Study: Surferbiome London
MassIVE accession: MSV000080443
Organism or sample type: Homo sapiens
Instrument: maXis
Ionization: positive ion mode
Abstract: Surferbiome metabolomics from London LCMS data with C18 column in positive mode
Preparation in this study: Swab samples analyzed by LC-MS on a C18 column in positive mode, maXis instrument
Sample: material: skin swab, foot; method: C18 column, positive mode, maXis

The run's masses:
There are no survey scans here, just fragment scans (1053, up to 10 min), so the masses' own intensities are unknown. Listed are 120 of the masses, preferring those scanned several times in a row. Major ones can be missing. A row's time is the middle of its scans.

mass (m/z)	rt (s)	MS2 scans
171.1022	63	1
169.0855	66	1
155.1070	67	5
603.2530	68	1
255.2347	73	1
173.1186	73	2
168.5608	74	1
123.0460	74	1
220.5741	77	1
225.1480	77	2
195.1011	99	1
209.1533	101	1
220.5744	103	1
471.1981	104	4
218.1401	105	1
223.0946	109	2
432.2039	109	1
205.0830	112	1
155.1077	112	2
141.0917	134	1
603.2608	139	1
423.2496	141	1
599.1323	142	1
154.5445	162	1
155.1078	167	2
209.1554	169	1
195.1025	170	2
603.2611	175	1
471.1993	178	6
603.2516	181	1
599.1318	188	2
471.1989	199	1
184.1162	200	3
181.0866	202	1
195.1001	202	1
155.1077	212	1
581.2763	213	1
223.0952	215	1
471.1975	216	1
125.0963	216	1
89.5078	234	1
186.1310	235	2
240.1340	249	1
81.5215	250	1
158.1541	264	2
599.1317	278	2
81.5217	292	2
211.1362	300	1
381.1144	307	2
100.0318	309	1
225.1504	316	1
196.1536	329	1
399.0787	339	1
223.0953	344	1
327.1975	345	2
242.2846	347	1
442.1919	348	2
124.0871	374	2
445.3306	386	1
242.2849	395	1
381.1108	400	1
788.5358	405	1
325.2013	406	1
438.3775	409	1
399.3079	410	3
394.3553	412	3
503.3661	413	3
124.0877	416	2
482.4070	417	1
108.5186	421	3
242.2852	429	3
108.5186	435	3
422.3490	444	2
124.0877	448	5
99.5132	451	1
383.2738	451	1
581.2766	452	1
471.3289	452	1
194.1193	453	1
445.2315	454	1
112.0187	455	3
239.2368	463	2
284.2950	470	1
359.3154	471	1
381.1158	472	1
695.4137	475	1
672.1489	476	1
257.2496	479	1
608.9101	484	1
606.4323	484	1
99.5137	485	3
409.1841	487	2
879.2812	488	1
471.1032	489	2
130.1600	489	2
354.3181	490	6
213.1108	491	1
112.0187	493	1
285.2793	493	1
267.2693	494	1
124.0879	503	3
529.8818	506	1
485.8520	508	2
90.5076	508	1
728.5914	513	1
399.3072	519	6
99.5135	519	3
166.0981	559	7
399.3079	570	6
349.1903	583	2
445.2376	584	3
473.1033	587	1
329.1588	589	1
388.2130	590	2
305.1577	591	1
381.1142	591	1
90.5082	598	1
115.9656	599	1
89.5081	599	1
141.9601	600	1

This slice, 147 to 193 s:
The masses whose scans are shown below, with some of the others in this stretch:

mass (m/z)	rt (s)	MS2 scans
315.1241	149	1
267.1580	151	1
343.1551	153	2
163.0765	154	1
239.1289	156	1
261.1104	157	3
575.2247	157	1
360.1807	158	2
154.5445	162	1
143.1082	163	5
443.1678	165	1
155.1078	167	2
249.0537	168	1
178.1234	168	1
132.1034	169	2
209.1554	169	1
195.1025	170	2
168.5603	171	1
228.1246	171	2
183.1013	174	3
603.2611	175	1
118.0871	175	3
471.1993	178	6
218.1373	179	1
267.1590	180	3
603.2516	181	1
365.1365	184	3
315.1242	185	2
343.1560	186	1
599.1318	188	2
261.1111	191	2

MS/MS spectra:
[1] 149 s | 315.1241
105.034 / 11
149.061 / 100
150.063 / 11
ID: Ion formula probably C18H19O5+. This scan alone may not settle the call. Much of the strong signal is not assigned to this ion.

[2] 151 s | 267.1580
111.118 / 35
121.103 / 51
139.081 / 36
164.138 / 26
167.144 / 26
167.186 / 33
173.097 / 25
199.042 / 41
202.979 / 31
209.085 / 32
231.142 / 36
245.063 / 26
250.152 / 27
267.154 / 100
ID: Small ions: 164.138 C6H18N3O2+. No confident formula. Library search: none.

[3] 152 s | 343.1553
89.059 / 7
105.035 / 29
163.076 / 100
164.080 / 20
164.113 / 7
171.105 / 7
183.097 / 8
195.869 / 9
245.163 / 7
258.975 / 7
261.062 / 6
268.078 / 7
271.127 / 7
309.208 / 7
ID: Composition C20H23O5+; not identified further.

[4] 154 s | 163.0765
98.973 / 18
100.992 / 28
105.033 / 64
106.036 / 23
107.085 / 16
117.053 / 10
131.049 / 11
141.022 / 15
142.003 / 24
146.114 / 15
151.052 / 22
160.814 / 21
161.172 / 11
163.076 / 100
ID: Composition C10H11O2+; not identified further. This scan alone may not settle the call.

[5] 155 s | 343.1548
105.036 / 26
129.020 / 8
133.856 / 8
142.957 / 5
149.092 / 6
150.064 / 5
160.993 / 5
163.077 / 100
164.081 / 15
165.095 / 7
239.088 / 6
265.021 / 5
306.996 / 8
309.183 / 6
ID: Composition C20H23O5+; not identified further. Much of the strong signal is not assigned to this ion.

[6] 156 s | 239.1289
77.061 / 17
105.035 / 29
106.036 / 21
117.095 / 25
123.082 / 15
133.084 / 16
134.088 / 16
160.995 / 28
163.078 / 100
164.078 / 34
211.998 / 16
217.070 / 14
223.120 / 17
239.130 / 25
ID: Composition C13H19O4+; not identified further. This scan alone may not settle the call. Much of the strong signal is not assigned to this ion.

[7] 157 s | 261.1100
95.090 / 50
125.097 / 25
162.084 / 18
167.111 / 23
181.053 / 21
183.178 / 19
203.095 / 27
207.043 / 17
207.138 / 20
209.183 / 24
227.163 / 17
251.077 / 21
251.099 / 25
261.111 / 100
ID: Ion formula probably C13H18NaO4+. This ion alone may not settle the call. Much of the strong signal is not assigned to this ion.

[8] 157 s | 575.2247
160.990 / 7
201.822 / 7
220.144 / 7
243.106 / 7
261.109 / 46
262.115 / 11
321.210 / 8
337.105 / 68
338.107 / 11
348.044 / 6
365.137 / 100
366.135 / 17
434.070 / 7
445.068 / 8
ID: Ion C31H36NaO9+, likely [M+Na]+ of C31H36O9; structure open. Confidence 0.73.
Assigned peaks: 243.106: C8H19O8+ | 261.109: C13H18NaO4+

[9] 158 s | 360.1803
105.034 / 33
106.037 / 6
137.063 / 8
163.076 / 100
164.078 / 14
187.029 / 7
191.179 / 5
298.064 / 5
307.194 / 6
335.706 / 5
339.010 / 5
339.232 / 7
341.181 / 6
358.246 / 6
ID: Composition C20H26NO5+; not identified further. This scan alone may not settle the call.

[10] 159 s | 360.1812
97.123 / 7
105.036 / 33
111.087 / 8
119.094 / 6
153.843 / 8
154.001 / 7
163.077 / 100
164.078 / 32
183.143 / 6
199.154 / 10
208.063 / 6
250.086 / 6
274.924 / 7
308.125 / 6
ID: Composition C20H26NO5+; not identified further.

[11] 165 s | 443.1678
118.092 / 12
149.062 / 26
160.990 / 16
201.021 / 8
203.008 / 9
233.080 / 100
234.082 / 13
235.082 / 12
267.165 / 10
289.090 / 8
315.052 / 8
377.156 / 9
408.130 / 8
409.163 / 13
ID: Ion formula probably C22H28NaO8+. Confidence 0.88.
Assigned peaks: 233.080: C13H13O4+ | 289.090: C12H17O8+

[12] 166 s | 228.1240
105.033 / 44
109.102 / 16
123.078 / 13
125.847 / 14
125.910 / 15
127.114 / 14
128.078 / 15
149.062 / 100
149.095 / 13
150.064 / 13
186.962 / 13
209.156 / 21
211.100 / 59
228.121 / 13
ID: Ion formula probably C11H18NO4+. Much of the strong signal is not assigned to this ion.

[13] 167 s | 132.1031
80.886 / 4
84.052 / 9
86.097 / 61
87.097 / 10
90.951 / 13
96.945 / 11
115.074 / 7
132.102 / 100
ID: Mass differences fit CH2O2 to 86.097. Small ions: 86.097 C5H12N+. Often a marker: 86.097 (leucine or isoleucine immonium); isomers are possible. No confident formula. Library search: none.

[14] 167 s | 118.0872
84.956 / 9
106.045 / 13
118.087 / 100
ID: Ion formula probably C5H12NO2+. This scan alone may not settle the call.

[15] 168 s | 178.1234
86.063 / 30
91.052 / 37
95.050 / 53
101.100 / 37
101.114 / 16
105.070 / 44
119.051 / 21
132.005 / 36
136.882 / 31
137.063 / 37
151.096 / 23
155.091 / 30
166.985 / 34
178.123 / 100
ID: Ion formula probably C11H16NO+. Much of the strong signal is not assigned to this ion.

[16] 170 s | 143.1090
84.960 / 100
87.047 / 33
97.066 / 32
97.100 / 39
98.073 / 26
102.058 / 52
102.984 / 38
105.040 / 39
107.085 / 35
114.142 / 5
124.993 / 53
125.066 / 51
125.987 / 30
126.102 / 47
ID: Mass differences fit C2H6O to 97.066, C4H8 to 87.047. No confident formula. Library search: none.

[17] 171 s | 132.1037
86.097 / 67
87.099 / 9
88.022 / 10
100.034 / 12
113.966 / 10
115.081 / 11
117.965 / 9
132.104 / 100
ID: Mass differences fit CH2O2 to 86.097. Small ions: 86.097 C5H12N+. Often a marker: 86.097 (leucine or isoleucine immonium); isomers are possible. No confident formula. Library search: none.

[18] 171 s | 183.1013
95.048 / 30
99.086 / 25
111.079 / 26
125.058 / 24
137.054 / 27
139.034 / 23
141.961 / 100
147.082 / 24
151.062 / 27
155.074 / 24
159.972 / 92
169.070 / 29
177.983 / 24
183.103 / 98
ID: No confident formula. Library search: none.

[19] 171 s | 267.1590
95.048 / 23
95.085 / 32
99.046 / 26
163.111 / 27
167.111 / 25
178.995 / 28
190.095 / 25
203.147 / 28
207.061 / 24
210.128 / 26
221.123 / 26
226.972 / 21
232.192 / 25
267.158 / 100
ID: Composition C15H23O4+; not identified further. This scan alone may not settle the call. Much of the strong signal is not assigned to this ion.

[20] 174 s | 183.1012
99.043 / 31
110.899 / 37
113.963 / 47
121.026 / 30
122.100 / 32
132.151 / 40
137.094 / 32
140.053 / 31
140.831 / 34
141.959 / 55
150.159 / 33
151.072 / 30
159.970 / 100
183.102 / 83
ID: Ion formula probably C10H15O3+. This scan alone may not settle the call. Much of the strong signal is not assigned to this ion.

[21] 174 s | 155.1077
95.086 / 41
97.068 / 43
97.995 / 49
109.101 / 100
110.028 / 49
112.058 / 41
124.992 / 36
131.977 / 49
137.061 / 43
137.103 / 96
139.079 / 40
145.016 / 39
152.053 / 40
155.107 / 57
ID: Ion formula probably C9H15O2+. This scan alone may not settle the call. Much of the strong signal is not assigned to this ion.

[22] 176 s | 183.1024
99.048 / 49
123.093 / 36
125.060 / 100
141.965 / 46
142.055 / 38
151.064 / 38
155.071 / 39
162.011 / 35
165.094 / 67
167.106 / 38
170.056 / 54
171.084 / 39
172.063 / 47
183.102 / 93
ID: Mass differences fit C2H4 to 155.071. Small ions: 125.060 C7H9O2+. No confident formula. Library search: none.

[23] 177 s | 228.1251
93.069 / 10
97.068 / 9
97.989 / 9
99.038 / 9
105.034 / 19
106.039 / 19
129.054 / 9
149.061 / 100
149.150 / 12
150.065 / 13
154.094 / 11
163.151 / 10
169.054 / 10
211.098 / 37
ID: Mass differences fit NH3 to 211.098. Small ions: 106.039 C5H4N3+, 93.069 C7H9+. No confident formula. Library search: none.

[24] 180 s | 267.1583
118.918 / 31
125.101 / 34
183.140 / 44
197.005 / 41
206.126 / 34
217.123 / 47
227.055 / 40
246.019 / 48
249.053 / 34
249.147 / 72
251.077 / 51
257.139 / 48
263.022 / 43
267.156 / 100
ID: Ion formula probably C15H23O4+. This scan alone may not settle the call. Much of the strong signal is not assigned to this ion.

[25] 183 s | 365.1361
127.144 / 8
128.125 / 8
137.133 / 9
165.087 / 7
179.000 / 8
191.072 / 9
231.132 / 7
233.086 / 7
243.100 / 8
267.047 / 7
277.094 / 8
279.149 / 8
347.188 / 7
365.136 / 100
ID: Ion formula probably C20H22NaO5+. This ion alone may not settle the call.

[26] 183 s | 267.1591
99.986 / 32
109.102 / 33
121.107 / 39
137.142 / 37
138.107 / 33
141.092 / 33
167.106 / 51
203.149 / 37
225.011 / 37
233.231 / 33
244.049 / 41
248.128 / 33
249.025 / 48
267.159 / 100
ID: Ion formula probably C15H23O4+. Much of the strong signal is not assigned to this ion.

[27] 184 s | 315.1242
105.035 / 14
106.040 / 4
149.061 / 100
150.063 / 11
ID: Composition C18H19O5+; not identified further. This scan alone may not settle the call.

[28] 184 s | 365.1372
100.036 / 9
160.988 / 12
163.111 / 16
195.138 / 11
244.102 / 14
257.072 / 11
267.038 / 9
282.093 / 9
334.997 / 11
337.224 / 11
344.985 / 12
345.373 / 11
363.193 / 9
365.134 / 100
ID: Ion formula probably C20H22NaO5+. This ion alone may not settle the call.

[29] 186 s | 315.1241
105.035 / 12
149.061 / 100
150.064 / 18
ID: Composition C18H19O5+; not identified further. This scan alone may not settle the call.

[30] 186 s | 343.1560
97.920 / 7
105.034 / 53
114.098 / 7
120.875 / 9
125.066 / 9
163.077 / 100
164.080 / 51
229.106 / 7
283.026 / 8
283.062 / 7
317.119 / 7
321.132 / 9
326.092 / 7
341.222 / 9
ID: Ion formula probably C20H23O5+. Much of the strong signal is not assigned to this ion.

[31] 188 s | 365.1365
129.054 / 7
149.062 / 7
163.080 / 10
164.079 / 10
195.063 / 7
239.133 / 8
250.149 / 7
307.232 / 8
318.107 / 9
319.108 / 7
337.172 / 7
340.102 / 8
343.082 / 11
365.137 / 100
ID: Composition C20H22NaO5+; not identified further. This ion alone may not settle the call.

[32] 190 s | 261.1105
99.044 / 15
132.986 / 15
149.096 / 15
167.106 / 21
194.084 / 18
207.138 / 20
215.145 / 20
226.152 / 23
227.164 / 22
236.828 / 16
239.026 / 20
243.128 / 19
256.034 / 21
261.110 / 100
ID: Ion formula probably C13H18NaO4+. This ion alone may not settle the call. Much of the strong signal is not assigned to this ion.

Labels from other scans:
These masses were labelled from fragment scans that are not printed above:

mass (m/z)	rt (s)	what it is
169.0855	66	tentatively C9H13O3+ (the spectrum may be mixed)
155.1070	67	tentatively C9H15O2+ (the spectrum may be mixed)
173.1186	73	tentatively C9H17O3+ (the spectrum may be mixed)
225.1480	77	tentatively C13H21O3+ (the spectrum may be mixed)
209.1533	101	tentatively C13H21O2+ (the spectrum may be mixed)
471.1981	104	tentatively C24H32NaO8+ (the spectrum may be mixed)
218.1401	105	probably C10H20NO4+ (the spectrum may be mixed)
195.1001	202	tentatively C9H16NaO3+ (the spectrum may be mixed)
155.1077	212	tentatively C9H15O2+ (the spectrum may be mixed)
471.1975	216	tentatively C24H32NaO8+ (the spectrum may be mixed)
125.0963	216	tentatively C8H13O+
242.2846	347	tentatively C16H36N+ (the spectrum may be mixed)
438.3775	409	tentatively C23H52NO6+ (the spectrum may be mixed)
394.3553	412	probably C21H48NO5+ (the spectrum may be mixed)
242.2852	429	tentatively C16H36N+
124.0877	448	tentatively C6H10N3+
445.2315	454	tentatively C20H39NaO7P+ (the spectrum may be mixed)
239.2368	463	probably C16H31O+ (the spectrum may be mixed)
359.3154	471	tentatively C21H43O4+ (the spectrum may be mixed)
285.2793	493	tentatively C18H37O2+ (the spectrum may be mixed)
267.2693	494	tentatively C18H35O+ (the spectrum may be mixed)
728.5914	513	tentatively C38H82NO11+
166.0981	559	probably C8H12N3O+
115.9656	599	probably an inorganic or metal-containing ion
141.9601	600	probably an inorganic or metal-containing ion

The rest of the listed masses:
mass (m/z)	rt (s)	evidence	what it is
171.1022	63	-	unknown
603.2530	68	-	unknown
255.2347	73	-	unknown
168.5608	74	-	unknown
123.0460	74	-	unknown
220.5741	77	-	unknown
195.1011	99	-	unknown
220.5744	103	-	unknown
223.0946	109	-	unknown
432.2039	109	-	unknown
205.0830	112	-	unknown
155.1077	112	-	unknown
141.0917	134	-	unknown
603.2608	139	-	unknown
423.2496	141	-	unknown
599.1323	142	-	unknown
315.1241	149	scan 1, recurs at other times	tentatively C18H19O5+ (the spectrum may be mixed) (perhaps background, or a peak's tail)
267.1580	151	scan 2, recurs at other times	unknown (perhaps background, or a peak's tail)
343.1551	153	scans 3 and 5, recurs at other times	probably C20H23O5+ (perhaps background, or a peak's tail)
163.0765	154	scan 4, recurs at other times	probably C10H11O2+ (perhaps background, or a peak's tail)
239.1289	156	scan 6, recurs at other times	probably C13H19O4+ (the spectrum may be mixed) (perhaps background, or a peak's tail)
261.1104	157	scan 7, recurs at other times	tentatively C13H18NaO4+ (the spectrum may be mixed) (perhaps background, or a peak's tail)
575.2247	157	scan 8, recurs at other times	probably C31H36O9 [M+Na]+ (perhaps background, or a peak's tail)
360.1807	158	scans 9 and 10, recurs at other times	probably C20H26NO5+ (perhaps background, or a peak's tail)
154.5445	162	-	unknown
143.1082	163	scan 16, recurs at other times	unknown (perhaps background, or a peak's tail)
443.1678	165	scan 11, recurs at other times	tentatively C22H28NaO8+ (perhaps background, or a peak's tail)
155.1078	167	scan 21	tentatively C9H15O2+ (the spectrum may be mixed)
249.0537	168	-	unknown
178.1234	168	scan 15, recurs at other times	tentatively C11H16NO+ (the spectrum may be mixed) (perhaps background, or a peak's tail)
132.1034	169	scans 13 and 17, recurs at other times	unknown (perhaps background, or a peak's tail)
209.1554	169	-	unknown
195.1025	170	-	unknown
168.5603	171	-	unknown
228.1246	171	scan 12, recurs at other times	tentatively C11H18NO4+ (the spectrum may be mixed) (perhaps background, or a peak's tail)
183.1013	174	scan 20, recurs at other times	tentatively C10H15O3+ (the spectrum may be mixed) (perhaps background, or a peak's tail)
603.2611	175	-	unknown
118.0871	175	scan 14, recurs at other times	tentatively C5H12NO2+ (perhaps background, or a peak's tail)
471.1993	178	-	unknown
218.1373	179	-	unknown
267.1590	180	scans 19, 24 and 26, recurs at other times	probably C15H23O4+ (the spectrum may be mixed) (perhaps background, or a peak's tail)
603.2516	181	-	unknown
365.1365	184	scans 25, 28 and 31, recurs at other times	tentatively C20H22NaO5+ (perhaps background, or a peak's tail)
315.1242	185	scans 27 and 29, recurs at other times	probably C18H19O5+ (perhaps background, or a peak's tail)
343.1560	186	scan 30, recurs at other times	tentatively C20H23O5+ (the spectrum may be mixed) (perhaps background, or a peak's tail)
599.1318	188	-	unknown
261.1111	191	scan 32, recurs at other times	tentatively C13H18NaO4+ (the spectrum may be mixed) (perhaps background, or a peak's tail)
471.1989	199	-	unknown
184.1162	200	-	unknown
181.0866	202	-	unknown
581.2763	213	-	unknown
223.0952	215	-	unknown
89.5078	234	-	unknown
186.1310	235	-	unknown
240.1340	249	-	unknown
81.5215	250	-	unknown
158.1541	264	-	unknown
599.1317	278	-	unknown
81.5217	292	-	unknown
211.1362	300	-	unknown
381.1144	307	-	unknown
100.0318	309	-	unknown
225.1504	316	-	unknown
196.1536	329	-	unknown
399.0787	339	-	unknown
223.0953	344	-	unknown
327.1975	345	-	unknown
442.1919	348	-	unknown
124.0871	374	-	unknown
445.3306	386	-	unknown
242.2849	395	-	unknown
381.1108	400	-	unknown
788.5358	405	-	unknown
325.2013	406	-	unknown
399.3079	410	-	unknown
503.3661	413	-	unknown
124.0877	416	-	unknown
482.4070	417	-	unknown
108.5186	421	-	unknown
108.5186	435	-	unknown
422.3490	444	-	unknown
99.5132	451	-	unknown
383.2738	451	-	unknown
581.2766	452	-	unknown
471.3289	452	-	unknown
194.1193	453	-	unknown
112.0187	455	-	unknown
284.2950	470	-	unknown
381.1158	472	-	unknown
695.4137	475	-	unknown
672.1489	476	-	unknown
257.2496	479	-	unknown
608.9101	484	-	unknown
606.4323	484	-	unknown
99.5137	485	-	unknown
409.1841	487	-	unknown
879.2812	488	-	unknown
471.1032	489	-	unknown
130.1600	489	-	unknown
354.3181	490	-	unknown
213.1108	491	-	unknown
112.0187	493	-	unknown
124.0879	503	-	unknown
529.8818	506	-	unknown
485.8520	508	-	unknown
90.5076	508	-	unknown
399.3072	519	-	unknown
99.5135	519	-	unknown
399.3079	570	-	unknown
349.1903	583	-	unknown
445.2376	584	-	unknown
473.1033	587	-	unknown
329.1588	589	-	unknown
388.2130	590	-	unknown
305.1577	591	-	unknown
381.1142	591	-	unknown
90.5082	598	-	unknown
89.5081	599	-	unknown